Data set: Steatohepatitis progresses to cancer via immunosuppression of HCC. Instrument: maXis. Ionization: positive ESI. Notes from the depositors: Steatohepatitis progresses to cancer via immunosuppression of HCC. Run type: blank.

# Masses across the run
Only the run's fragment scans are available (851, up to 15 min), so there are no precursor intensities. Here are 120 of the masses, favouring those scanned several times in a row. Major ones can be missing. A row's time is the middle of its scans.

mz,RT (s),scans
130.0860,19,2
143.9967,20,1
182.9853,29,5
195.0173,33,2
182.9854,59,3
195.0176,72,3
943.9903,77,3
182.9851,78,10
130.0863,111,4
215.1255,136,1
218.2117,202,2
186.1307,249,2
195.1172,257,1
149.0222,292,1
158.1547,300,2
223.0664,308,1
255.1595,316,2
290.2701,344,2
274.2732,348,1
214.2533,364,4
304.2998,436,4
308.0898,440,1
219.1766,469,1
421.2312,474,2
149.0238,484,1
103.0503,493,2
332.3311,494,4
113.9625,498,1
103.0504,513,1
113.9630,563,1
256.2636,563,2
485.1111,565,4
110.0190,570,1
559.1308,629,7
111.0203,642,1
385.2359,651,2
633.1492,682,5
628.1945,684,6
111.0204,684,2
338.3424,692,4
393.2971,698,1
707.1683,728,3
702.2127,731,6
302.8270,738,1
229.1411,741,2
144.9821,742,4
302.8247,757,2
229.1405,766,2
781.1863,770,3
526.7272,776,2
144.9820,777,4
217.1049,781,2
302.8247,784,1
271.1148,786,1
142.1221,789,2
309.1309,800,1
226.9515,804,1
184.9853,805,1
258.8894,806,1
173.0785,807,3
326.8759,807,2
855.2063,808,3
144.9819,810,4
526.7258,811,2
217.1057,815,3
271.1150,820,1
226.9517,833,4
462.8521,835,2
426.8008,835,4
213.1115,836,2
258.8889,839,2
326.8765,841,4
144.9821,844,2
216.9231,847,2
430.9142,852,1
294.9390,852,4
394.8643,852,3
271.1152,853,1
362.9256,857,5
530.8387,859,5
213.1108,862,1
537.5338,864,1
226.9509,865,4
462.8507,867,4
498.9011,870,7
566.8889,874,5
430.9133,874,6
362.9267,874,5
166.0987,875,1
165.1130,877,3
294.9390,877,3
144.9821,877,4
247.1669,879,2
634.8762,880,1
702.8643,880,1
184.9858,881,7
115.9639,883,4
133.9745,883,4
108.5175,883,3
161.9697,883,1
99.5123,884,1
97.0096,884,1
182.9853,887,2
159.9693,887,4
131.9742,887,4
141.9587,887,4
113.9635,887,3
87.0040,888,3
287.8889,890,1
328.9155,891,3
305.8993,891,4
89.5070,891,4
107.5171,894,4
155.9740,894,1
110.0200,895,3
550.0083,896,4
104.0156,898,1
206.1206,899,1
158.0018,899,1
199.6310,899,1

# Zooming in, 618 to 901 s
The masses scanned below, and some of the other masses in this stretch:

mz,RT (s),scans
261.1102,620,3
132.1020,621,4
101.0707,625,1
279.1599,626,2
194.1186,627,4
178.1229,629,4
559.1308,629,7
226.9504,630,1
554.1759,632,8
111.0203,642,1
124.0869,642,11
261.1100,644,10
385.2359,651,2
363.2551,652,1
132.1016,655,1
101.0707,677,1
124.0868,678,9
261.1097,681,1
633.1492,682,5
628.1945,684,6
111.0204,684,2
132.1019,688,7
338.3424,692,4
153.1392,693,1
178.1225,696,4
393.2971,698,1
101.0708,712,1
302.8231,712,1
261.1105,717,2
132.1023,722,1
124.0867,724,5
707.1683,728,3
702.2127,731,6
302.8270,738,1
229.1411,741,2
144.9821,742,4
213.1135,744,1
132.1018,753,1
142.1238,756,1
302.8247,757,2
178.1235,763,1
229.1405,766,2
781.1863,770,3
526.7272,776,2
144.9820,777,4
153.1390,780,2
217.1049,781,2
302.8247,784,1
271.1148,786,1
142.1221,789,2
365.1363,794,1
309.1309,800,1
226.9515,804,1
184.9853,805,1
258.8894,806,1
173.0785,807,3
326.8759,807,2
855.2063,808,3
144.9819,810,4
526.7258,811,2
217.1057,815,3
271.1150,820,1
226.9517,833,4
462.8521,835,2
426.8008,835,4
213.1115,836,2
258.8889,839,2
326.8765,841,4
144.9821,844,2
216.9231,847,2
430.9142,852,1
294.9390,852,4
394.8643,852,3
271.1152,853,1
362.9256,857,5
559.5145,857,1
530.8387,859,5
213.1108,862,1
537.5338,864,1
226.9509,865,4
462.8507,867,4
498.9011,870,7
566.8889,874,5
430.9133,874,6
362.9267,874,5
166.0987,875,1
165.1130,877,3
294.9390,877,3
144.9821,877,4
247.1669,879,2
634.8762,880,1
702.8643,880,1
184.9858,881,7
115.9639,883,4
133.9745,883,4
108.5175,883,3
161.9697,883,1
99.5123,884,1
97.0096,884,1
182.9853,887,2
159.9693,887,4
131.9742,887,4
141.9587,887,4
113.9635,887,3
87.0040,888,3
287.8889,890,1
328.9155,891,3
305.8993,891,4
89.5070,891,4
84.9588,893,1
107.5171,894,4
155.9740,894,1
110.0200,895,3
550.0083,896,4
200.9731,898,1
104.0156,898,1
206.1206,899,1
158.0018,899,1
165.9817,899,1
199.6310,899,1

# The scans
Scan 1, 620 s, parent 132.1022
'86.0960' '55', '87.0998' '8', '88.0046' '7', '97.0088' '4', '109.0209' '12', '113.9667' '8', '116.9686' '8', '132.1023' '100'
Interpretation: Likely formula C6H13NO2 ([M+H]+, ion C6H14NO2+). Class: Carboxylic acids and derivatives. A better scan would help confirm this.
Peaks: m/z 86.0960 C5H12N+ (CH2O2 lost); m/z 132.1023 precursor
Ranked candidates for C6H13NO2 [M+H]+: Leucine, CC(C)CC(N)C(=O)O (0.47); Isoleucine, CCC(C)C(N)C(=O)O (0.06); none of these (0.47)

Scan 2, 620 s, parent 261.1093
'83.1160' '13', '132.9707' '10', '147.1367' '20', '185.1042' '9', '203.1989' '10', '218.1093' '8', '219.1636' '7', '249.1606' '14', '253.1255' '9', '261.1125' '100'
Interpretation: By mass alone: 147.1367 C8H19O2+.

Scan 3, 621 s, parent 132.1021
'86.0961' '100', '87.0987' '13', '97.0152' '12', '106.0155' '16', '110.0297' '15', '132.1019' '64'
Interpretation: Likely formula C6H13NO2 ([M+H]+, ion C6H14NO2+). Class: Carboxylic acids and derivatives.
Peaks: m/z 86.0961 C5H12N+ (CH2O2 lost); m/z 132.1019 precursor
Ranked candidates for C6H13NO2 [M+H]+: Leucine, CC(C)CC(N)C(=O)O (0.26); Isoleucine, CCC(C)C(N)C(=O)O (0.04); none of these (0.70)

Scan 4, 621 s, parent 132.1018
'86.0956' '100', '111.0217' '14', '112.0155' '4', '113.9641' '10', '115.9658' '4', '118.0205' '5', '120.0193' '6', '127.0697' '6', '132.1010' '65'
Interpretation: Tentatively Leucine, CC(C)CC(N)C(=O)O or a related isomer (C6H13NO2, [M+H]+). Class: Carboxylic acids and derivatives. A better scan would help confirm this.
Peaks: m/z 86.0956 C5H12N+ (CH2O2 lost); m/z 132.1010 precursor

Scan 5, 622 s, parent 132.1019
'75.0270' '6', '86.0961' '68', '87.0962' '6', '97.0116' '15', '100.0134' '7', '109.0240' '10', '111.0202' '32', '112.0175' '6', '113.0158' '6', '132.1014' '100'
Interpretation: Likely formula C6H13NO2 ([M+H]+, ion C6H14NO2+).
Peaks: m/z 86.0961 C5H12N+ (CH2O2 lost); m/z 132.1014 precursor
Ranked candidates for C6H13NO2 [M+H]+: Leucine, CC(C)CC(N)C(=O)O (0.32); Isoleucine, CCC(C)C(N)C(=O)O (0.09); none of these (0.59)

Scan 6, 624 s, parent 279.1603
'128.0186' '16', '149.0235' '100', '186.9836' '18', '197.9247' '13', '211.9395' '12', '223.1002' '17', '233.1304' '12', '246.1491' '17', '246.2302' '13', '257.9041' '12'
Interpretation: Composition C16H23O4+; not identified further. A better scan would help confirm this. Much of the strong signal is not assigned to this ion.

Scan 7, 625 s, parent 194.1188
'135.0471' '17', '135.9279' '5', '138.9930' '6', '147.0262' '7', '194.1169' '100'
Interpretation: Composition C11H16NO2+; not identified further. A better scan would help confirm this.

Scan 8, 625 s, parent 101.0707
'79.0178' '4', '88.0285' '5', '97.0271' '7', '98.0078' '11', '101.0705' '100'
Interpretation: Best ion formula, uncertain: C4H9N2O+. A better scan would help confirm this.

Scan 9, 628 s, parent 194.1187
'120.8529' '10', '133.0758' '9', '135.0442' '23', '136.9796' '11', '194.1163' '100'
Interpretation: Composition C11H16NO2+; not identified further. A better scan would help confirm this.

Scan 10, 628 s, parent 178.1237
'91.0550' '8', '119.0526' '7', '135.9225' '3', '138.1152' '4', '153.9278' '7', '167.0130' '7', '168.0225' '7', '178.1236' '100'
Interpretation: Composition C11H16NO+; not identified further. A better scan would help confirm this.

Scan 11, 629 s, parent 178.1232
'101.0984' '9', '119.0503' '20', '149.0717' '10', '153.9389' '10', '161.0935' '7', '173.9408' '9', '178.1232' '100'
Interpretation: Composition C11H16NO+; not identified further. A better scan would help confirm this.

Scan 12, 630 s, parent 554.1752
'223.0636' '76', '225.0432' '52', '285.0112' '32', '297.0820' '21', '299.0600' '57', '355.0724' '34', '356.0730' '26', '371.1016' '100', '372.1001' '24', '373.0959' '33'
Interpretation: Reads as siloxane background ion.

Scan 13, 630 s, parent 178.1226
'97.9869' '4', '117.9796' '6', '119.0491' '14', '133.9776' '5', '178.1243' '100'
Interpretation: Best ion formula, uncertain: C11H16NO+.

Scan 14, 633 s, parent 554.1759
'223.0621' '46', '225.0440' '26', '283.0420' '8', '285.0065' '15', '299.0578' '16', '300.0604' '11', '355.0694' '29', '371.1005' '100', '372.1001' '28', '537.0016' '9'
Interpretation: Reads as siloxane background ion. A better scan would help confirm this.

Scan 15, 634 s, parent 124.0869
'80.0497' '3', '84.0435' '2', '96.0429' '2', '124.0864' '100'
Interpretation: Likely formula C6H9N3 ([M+H]+, ion C6H10N3+).

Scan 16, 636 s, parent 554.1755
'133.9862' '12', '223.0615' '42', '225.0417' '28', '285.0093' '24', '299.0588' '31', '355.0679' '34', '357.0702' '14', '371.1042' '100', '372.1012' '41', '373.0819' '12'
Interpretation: Reads as siloxane background ion. A better scan would help confirm this.

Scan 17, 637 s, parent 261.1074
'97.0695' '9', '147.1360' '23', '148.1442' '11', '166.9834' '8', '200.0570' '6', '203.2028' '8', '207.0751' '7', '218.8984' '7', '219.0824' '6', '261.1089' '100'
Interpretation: Losses from the precursor: 3 H2O to 207.0751.

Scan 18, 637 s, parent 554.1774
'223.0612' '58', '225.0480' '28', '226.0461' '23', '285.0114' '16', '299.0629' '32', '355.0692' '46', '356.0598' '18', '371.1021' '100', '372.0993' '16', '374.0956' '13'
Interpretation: Reads as siloxane background ion. A better scan would help confirm this.

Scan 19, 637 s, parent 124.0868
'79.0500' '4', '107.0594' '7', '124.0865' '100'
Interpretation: Likely formula C6H9N3 ([M+H]+, ion C6H10N3+). A better scan would help confirm this.
Peaks: m/z 107.0594 C6H7N2+ (NH3 lost); m/z 124.0865 precursor
Ranked candidates for C6H9N3 [M+H]+: benzene-1,3,5-triamine, Nc1cc(N)cc(N)c1 (0.31); benzene-1,2,4-triamine, Nc1ccc(N)c(N)c1 (0.19); benzene-1,2,3-triamine, Nc1cccc(N)c1N (0.03); none of these (0.47)

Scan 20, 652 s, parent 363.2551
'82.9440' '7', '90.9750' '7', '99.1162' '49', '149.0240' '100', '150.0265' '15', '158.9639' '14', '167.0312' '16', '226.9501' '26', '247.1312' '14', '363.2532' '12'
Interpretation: Best ion formula, uncertain: C19H39O4S+. This spectrum alone may not be enough to confirm it.

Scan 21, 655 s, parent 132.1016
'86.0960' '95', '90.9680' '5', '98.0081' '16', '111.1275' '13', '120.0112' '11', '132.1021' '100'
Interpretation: Likely formula C6H13NO2 ([M+H]+, ion C6H14NO2+). Class: Carboxylic acids and derivatives.
Peaks: m/z 86.0960 C5H12N+ (CH2O2 lost); m/z 132.1021 precursor
Ranked candidates for C6H13NO2 [M+H]+: Isoleucine, CCC(C)C(N)C(=O)O (0.26); Leucine, CC(C)CC(N)C(=O)O (0.04); none of these (0.70)

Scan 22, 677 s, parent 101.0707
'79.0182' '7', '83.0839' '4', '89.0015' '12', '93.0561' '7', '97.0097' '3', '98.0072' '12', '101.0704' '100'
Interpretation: Best ion formula, uncertain: C4H9N2O+. A better scan would help confirm this.

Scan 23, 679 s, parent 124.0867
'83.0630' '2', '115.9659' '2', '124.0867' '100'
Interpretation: Composition C6H10N3+; not identified further. A better scan would help confirm this.

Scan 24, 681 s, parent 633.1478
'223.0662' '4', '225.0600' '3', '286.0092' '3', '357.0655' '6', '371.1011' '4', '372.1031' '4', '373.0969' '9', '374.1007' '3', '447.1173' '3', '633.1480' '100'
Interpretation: Best ion formula, uncertain: C27H30NaO16+. This ion alone may not settle the call.
Peaks: m/z 225.0600 C7H13O8+; m/z 447.1173 C18H23O13+; m/z 633.1480 precursor

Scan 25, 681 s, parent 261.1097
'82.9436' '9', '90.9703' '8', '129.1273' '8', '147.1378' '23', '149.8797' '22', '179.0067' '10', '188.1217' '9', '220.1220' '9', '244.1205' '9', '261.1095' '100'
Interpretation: By mass alone: 147.1378 C8H19O2+.

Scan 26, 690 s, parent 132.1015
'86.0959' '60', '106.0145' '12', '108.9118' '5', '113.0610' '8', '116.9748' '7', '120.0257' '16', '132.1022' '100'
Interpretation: Likely formula C6H13NO2 ([M+H]+, ion C6H14NO2+).
Peaks: m/z 86.0959 C5H12N+ (CH2O2 lost); m/z 132.1022 precursor
Ranked candidates for C6H13NO2 [M+H]+: Isoleucine, CCC(C)C(N)C(=O)O (0.14); Leucine, CC(C)CC(N)C(=O)O (0.05); none of these (0.81)

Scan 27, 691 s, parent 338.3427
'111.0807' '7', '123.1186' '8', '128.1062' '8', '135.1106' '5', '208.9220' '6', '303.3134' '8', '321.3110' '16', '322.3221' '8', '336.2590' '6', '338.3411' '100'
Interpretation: Best ion formula, uncertain: C22H44NO+.

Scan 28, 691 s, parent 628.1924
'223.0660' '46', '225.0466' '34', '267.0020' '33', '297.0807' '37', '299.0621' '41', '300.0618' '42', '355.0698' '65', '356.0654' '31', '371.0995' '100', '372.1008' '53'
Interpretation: Reads as siloxane background ion.

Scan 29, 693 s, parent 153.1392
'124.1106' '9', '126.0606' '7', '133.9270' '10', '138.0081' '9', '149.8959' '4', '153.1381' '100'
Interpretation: Best ion formula, uncertain: C9H17N2+. A better scan would help confirm this.

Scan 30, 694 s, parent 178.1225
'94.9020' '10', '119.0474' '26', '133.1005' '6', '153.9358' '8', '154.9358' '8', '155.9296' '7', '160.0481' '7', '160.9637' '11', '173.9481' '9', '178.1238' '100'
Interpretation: Best ion formula, uncertain: C11H16NO+.

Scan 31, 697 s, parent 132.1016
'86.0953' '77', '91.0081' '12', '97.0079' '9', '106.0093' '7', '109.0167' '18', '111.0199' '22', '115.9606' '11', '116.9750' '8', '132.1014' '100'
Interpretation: Composition C6H14NO2+; not identified further. A better scan would help confirm this.

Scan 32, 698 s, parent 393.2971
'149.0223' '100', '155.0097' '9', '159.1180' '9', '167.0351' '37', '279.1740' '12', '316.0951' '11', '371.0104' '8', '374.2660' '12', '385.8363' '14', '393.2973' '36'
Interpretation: Best ion formula, uncertain: C22H42NaO4+. A better scan would help confirm this.

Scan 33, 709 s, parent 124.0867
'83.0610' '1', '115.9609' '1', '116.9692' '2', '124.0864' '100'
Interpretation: Composition C6H10N3+; not identified further. A better scan would help confirm this.

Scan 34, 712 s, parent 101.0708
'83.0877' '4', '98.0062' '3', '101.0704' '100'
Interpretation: Best ion formula, uncertain: C4H9N2O+. A better scan would help confirm this.

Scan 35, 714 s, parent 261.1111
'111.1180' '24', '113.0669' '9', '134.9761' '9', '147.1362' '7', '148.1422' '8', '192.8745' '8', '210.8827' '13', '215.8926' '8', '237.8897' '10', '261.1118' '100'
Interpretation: By mass alone: 147.1362 C8H19O2+, 111.1180 C8H15+.

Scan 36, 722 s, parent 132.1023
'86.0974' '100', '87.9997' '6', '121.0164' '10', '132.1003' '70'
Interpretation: Likely formula C6H13NO2 ([M+H]+, ion C6H14NO2+). Class: Carboxylic acids and derivatives.
Peaks: m/z 86.0974 C5H12N+ (CH2O2 lost); m/z 132.1003 precursor
Ranked candidates for C6H13NO2 [M+H]+: Isoleucine, CCC(C)C(N)C(=O)O (0.26); Leucine, CC(C)CC(N)C(=O)O (0.05); none of these (0.69)

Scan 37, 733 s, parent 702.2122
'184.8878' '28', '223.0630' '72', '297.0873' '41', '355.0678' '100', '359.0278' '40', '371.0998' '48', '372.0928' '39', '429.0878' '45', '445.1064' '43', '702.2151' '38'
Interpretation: Reads as siloxane background ion. A better scan would help confirm this.

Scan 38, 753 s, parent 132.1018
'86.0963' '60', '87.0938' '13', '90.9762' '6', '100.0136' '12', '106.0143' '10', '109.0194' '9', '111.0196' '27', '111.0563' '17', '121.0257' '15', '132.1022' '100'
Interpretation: Likely formula C6H13NO2 ([M+H]+, ion C6H14NO2+).

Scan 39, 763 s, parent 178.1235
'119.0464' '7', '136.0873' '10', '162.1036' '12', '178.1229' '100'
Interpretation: Best ion formula, uncertain: C11H16NO+. A better scan would help confirm this.

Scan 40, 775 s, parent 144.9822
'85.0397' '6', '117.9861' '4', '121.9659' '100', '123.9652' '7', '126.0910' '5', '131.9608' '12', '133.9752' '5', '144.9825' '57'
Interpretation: Reads as inorganic or metal-containing ion.

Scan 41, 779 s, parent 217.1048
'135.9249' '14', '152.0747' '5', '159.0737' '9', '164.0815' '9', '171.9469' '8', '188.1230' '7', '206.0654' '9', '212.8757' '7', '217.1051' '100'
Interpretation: Reads as inorganic or metal-containing ion. A better scan would help confirm this.

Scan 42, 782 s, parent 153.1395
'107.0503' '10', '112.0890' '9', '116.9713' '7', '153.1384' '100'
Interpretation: Best ion formula, uncertain: C9H17N2+. A better scan would help confirm this.

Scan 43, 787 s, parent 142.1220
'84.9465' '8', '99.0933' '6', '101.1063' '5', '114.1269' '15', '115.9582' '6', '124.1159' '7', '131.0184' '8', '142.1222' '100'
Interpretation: Best ion formula, uncertain: C8H16NO+.

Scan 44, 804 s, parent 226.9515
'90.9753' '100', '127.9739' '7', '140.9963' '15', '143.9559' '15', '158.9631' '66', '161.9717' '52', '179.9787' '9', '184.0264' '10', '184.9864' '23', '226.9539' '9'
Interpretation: Reads as salt cluster ion.

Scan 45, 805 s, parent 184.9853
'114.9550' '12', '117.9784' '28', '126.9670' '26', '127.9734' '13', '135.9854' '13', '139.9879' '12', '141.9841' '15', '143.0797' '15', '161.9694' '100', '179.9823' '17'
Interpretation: Reads as inorganic or metal-containing ion. A better scan would help confirm this.

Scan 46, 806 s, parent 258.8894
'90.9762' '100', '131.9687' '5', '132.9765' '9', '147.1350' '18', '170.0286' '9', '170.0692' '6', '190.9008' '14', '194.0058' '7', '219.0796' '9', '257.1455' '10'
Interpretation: Reads as inorganic or metal-containing ion. A better scan would help confirm this.

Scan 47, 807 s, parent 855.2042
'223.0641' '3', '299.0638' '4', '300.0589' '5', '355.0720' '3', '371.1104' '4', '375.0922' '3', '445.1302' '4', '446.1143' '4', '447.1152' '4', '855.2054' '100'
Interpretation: Best ion formula, uncertain: C42H40NaO18+. A better scan would help confirm this.
Peaks: m/z 299.0638 C9H15O11+; m/z 855.2054 precursor

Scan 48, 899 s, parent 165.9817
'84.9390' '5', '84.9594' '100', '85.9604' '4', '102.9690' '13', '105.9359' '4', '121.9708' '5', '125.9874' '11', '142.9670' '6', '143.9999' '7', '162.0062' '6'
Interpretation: Reads as inorganic or metal-containing ion.

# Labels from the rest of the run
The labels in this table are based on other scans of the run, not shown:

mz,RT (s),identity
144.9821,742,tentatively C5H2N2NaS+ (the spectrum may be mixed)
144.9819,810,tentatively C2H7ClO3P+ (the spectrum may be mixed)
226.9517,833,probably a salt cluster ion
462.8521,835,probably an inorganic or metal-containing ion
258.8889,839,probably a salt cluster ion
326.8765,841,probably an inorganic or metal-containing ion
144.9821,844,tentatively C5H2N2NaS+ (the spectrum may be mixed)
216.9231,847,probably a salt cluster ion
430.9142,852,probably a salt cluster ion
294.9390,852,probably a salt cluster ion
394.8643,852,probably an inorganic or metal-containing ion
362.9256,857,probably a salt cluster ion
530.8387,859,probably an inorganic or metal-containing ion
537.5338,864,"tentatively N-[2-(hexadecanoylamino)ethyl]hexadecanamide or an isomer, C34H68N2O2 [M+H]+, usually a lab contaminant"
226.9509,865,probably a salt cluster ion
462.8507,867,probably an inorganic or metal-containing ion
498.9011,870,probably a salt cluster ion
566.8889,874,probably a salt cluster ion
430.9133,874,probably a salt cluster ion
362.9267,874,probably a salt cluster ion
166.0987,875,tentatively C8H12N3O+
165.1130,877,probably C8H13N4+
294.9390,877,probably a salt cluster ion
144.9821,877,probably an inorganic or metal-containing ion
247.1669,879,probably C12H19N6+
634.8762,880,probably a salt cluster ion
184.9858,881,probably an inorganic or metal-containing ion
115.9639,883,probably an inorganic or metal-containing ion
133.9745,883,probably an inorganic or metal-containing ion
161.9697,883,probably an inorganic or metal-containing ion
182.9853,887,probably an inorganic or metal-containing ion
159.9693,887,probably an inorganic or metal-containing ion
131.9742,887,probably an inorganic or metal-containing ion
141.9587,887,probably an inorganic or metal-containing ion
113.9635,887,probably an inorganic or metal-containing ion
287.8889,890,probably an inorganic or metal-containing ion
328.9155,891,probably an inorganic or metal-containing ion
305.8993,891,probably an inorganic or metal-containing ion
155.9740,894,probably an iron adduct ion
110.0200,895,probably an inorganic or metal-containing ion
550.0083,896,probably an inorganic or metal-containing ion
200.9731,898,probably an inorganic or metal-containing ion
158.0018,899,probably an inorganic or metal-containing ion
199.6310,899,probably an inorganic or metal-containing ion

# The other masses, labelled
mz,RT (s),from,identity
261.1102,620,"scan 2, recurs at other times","unlabelled (perhaps background, or a peak's tail)"
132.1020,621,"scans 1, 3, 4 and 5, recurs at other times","tentatively Leucine or an isomer, C6H13NO2 [M+H]+ (perhaps background, or a peak's tail)"
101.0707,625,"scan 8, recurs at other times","tentatively C4H9N2O+ (perhaps background, or a peak's tail)"
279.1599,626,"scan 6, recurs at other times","probably C16H23O4+ (the spectrum may be mixed) (perhaps background, or a peak's tail)"
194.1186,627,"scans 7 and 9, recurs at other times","probably C11H16NO2+ (perhaps background, or a peak's tail)"
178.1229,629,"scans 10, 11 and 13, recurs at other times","probably C11H16NO+ (perhaps background, or a peak's tail)"
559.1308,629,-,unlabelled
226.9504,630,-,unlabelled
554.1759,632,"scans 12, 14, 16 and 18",probably a siloxane background ion
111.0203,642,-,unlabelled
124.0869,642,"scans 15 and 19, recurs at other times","probably C6H9N3 [M+H]+ (perhaps background, or a peak's tail)"
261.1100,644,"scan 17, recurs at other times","unlabelled (perhaps background, or a peak's tail)"
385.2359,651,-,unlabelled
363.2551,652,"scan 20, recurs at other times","tentatively C19H39O4S+ (perhaps background, or a peak's tail)"
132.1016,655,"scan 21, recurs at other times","probably C6H13NO2 [M+H]+ (perhaps background, or a peak's tail)"
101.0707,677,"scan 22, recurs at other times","tentatively C4H9N2O+ (perhaps background, or a peak's tail)"
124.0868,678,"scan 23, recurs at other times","probably C6H10N3+ (perhaps background, or a peak's tail)"
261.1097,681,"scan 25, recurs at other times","unlabelled (perhaps background, or a peak's tail)"
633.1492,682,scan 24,tentatively C27H30NaO16+
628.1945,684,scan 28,probably a siloxane background ion
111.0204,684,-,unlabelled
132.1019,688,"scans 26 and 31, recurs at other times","probably C6H13NO2 [M+H]+ (perhaps background, or a peak's tail)"
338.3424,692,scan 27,tentatively C22H44NO+
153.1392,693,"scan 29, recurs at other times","tentatively C9H17N2+ (perhaps background, or a peak's tail)"
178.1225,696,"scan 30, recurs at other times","tentatively C11H16NO+ (perhaps background, or a peak's tail)"
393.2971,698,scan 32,tentatively C22H42NaO4+
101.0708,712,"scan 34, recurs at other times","tentatively C4H9N2O+ (perhaps background, or a peak's tail)"
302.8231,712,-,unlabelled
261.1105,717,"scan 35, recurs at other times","unlabelled (perhaps background, or a peak's tail)"
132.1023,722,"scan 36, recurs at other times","probably C6H13NO2 [M+H]+ (perhaps background, or a peak's tail)"
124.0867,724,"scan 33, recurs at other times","probably C6H10N3+ (perhaps background, or a peak's tail)"
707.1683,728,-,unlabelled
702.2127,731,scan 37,probably a siloxane background ion
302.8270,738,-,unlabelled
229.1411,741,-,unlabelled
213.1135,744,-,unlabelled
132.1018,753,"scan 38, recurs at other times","probably C6H13NO2 [M+H]+ (perhaps background, or a peak's tail)"
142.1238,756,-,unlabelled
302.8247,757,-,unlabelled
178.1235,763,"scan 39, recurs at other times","tentatively C11H16NO+ (perhaps background, or a peak's tail)"
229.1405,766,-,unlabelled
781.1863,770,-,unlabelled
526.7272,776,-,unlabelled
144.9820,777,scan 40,probably an inorganic or metal-containing ion
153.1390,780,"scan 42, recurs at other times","tentatively C9H17N2+ (perhaps background, or a peak's tail)"
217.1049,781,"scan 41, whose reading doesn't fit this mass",unlabelled
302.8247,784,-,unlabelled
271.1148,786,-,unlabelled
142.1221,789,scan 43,tentatively C8H16NO+
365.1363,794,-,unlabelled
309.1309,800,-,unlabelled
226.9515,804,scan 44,probably a salt cluster ion
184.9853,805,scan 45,probably an inorganic or metal-containing ion
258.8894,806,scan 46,probably an inorganic or metal-containing ion
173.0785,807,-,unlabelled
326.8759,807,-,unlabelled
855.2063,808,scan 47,tentatively C42H40NaO18+
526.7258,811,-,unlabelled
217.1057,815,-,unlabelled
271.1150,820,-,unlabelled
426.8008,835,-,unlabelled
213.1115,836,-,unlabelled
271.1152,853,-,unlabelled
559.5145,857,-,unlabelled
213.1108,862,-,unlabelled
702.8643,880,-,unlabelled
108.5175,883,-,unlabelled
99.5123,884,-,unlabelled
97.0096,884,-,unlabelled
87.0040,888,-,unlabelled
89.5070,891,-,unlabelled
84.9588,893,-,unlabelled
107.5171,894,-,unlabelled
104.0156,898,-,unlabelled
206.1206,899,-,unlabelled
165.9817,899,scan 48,probably an inorganic or metal-containing ion